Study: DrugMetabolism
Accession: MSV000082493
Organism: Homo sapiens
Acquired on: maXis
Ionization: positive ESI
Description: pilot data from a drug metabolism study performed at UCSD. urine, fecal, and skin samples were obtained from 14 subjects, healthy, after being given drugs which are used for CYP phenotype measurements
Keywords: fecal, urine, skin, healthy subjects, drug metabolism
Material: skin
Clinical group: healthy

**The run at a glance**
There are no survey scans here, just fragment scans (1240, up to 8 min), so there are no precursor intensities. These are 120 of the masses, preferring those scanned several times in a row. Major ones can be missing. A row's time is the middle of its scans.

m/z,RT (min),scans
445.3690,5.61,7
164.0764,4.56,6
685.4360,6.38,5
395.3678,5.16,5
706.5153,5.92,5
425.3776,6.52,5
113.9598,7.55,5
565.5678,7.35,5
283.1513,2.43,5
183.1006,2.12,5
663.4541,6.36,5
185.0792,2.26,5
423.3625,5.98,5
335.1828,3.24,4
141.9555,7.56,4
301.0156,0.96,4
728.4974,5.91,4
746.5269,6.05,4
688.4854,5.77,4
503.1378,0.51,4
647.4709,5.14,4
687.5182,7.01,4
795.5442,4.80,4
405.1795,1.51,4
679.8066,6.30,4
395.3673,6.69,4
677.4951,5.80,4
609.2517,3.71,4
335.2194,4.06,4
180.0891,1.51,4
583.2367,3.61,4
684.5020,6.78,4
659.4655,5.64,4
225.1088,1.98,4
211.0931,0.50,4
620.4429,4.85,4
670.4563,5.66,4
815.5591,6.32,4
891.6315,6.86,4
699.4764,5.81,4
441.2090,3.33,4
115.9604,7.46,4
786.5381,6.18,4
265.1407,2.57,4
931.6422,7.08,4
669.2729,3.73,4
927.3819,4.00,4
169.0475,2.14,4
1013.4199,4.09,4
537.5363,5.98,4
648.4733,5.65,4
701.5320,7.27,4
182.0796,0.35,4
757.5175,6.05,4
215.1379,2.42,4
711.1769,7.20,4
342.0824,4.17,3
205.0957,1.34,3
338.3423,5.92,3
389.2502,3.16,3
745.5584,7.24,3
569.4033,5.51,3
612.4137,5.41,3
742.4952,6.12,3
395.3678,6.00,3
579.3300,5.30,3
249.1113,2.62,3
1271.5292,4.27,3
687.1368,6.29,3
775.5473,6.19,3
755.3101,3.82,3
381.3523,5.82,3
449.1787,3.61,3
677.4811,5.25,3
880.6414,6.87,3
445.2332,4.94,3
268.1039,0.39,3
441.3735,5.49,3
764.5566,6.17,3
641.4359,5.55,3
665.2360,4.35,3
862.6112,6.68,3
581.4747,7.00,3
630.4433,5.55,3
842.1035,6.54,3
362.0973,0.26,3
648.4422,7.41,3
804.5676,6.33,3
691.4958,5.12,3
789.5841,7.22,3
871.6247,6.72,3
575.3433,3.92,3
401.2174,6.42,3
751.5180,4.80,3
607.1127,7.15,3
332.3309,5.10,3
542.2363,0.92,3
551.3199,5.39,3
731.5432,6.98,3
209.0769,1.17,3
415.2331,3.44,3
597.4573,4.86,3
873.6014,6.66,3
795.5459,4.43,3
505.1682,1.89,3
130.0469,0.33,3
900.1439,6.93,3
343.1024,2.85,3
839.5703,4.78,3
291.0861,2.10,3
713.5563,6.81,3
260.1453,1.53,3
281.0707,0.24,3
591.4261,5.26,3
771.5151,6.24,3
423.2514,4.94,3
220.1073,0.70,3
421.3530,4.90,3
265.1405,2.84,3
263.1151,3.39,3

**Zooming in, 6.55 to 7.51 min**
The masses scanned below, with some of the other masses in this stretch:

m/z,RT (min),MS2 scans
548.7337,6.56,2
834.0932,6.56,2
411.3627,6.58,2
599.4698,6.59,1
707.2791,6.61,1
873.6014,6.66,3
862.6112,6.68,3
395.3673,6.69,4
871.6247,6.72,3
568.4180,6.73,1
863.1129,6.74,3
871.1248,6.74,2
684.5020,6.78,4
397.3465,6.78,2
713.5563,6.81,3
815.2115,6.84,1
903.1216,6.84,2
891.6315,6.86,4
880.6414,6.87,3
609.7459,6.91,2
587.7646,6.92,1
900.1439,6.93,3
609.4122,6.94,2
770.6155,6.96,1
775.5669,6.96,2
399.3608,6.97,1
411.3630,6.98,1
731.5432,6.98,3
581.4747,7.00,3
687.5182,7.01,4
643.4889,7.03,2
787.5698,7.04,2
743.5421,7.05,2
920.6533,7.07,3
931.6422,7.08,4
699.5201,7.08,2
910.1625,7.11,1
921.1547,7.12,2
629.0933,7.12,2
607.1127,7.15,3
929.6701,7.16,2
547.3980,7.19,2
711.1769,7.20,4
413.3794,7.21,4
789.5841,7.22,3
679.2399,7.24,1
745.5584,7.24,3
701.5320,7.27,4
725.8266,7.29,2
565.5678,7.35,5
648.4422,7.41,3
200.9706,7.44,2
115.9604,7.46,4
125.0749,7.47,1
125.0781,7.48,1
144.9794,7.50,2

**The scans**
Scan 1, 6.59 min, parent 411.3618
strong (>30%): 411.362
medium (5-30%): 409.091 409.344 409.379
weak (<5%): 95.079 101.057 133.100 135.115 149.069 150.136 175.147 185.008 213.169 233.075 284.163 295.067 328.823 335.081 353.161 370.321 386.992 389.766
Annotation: Best ion formula, uncertain: C29H47O+. This scan alone may not settle the call.

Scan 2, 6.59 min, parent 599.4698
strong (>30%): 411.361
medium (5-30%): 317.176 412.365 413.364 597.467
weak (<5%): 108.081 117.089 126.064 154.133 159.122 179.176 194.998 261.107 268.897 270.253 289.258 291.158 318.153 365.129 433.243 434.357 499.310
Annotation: Likely formula C38H62O5 ([M+H]+, ion C38H63O5+). Confidence 0.70.
Candidates for C38H62O5 [M+H]+, with the chance of each: CCC(CCC(C)C1CCC2C3C(=O)C=C4CC(OC(=O)CCCCCCCC(=O)O)CCC4(C)C3CCC12C)C(C)C (in silico) (15%) | not listed (85%)
Annotated peaks: 411.361 C29H47O+ | 317.176 C19H25O4+

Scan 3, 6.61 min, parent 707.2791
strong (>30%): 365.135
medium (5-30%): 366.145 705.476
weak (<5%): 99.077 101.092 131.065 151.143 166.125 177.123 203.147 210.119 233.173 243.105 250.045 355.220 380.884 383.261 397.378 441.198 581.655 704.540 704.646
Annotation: Tentatively Di(propylene glycol) dibenzoate, CC(COCC(C)OC(=O)c1ccccc1)OC(=O)c1ccccc1 (C20H22O5, [2M+Na]+). This ion alone may not settle the call. Confidence 0.54.
Annotated peaks: 243.105 C8H19O8+ | 233.173 C12H25O4+

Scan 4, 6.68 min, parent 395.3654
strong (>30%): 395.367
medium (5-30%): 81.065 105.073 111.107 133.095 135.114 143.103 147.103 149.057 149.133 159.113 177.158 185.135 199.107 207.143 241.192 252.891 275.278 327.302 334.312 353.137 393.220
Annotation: Best ion formula, uncertain: C29H47+. This scan alone may not settle the call.

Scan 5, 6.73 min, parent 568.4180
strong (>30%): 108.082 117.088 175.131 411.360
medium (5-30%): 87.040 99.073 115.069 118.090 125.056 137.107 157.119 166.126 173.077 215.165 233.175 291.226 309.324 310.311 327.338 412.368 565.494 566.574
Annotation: Low-mass fragments fit 137.107 C8H13N2+, 108.082 C7H10N+.

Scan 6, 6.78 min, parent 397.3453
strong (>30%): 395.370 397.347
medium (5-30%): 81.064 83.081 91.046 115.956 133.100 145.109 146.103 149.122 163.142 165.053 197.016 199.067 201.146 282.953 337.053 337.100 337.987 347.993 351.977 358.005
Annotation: Best ion formula, uncertain: C28H45O+. This scan alone may not settle the call. Some main peaks are unassigned, so the spectrum may be mixed.

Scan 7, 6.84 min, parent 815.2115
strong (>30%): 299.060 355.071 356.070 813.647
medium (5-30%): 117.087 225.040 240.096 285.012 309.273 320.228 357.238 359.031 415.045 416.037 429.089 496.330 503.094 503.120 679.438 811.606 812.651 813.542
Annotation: Likely siloxane background ion. This scan alone may not settle the call. Confidence 0.93.

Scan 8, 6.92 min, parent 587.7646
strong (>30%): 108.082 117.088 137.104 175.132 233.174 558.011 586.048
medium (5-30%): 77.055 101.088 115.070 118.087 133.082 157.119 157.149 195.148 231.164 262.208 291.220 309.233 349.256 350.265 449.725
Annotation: Low-mass fragments fit 118.087 C5H12NO2+, 108.082 C7H10N+.

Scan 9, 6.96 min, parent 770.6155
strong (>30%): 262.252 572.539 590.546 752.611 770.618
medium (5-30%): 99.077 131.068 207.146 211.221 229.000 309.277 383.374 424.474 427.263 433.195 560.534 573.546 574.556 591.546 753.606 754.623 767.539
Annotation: Likely formula C44H83NO9 ([M+H]+, ion C44H84NO9+). Confidence 0.75. Likely class: Sphingolipids.
Annotated peaks: 770.618 C44H84NO9+ precursor | 591.546 C42H71O+ | 590.546 C38H72NO3+ | 574.556 C38H72NO2+ | 573.546 C35H73O5+ | 572.539 C38H70NO2+ | 560.534 C37H70NO2+ | 427.263 C23H39O7+ | 309.277 C20H37O2+ | 262.252 C18H32N+ | 131.068 C6H11O3+

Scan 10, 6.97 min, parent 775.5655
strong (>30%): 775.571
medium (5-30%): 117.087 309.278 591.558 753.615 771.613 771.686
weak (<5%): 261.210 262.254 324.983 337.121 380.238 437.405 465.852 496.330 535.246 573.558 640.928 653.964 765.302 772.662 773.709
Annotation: Best ion formula, uncertain: C44H80NaO9+. This ion alone may not settle the call.

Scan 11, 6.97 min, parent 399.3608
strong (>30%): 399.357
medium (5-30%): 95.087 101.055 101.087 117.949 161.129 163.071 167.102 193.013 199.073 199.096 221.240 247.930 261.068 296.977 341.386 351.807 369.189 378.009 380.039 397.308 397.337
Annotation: Best ion formula, uncertain: C28H47O+. This scan alone may not settle the call.

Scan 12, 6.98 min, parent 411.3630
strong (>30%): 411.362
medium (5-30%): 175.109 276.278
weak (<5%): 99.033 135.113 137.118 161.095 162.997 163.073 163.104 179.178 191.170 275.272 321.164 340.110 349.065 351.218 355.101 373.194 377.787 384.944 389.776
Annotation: Best ion formula, uncertain: C29H47O+. This ion alone may not settle the call.

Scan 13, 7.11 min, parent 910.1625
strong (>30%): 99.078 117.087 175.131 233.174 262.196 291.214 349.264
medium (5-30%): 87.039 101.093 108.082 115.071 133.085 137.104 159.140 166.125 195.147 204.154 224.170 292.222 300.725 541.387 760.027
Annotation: Low-mass fragments fit 108.082 C7H10N+.

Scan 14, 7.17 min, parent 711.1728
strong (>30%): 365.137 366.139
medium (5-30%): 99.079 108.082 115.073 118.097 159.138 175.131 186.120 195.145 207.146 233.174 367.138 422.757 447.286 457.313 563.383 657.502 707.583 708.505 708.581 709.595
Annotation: Low-mass fragments fit 118.097 C4H12N3O+, 108.082 C7H10N+.

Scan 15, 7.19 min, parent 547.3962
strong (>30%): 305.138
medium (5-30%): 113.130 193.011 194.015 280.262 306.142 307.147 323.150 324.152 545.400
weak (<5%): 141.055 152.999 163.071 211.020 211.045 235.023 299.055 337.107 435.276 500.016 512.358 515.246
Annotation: Likely formula C33H54O6 ([M+H]+, ion C33H55O6+). Confidence 0.94. Likely class: Benzene and substituted derivatives.
Annotated peaks: 435.276 C25H39O6+ | 323.150 C17H23O6+ | 305.138 C17H21O5+ | 193.011 C9H5O5+

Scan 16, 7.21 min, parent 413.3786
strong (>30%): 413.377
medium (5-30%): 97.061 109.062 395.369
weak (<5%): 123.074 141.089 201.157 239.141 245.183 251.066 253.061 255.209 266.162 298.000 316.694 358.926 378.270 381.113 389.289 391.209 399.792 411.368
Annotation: Best ion formula, uncertain: C29H49O+.

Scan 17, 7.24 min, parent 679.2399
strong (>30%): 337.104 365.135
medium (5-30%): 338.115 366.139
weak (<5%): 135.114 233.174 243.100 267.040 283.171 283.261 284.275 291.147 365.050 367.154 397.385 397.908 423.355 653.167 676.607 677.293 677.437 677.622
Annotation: Ranked ion formulas (unconfirmed): C36H39O13+, score 0.27; C29H43O18+, score 0.24.

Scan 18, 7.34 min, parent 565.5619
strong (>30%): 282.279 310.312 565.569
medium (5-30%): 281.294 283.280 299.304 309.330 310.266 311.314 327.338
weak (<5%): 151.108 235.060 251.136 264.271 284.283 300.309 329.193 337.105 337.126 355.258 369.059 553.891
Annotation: Likely N-[2-(hexadecanoylamino)ethyl]octadecanamide, CCCCCCCCCCCCCCCCCC(=O)NCCNC(=O)CCCCCCCCCCCCCCC or a close isomer (C36H72N2O2, [M+H]+). Confidence 0.71.
Annotated peaks: 565.569 C36H73N2O2+ precursor | 327.338 C20H43N2O+ | 310.312 C20H40NO+ | 299.304 C18H39N2O+ | 282.279 C18H36NO+ | 281.294 C18H37N2+

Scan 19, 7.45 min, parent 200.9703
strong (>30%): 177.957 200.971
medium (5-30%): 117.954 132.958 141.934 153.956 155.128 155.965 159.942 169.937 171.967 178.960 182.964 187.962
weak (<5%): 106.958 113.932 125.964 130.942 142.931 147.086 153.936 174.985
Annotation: Likely inorganic or metal-containing ion. This scan alone may not settle the call. Confidence 0.73.

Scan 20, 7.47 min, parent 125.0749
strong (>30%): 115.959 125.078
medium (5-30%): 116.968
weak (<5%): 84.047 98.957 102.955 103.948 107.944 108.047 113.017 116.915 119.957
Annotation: Likely inorganic or metal-containing ion. Confidence 0.80.

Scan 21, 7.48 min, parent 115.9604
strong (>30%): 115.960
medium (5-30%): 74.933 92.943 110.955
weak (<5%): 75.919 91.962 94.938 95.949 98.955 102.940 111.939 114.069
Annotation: Likely inorganic or metal-containing ion. Confidence 0.80.

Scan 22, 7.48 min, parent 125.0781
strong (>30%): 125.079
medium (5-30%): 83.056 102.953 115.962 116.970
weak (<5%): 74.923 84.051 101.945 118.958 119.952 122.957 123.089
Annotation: Likely inorganic or metal-containing ion. Confidence 0.80.

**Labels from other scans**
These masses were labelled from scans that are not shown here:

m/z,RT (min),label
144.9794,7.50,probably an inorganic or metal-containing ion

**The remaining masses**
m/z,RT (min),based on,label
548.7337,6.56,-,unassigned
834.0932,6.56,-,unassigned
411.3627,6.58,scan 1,tentatively C29H47O+
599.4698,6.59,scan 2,probably C38H62O5 [M+H]+
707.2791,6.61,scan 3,"tentatively Di(propylene glycol) dibenzoate, C20H22O5 [2M+Na]+, usually a lab contaminant"
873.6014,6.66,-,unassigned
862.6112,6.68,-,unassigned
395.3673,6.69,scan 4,tentatively C29H47+
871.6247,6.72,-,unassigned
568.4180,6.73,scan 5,unassigned
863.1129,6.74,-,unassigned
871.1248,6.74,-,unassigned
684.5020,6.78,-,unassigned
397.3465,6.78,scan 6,tentatively C28H45O+ (the spectrum may be mixed)
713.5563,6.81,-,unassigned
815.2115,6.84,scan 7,probably a siloxane background ion
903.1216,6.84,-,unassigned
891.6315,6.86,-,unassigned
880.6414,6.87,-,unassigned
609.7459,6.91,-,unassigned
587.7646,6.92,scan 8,unassigned
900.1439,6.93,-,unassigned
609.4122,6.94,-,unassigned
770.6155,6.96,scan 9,probably C44H83NO9 [M+H]+
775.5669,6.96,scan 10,tentatively C44H80NaO9+
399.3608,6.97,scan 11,tentatively C28H47O+
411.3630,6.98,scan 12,tentatively C29H47O+
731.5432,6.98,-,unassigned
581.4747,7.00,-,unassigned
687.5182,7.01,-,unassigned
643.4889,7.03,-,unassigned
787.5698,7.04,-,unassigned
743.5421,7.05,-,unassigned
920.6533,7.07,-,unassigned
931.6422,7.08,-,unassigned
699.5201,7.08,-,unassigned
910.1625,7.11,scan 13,unassigned
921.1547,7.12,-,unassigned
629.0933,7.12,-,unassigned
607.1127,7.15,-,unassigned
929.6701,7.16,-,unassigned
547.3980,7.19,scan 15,probably C33H54O6 [M+H]+
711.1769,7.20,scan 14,unassigned
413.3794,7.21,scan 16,tentatively C29H49O+
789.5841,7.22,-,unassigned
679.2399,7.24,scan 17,unassigned
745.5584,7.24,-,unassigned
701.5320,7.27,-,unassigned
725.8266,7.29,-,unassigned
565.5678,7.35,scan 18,"likely N-[2-(hexadecanoylamino)ethyl]octadecanamide or an isomer, C36H72N2O2 [M+H]+, usually a lab contaminant"
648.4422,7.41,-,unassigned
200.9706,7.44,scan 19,probably an inorganic or metal-containing ion
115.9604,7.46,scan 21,probably an inorganic or metal-containing ion
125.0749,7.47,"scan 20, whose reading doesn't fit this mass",unassigned
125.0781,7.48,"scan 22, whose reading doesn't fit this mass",unassigned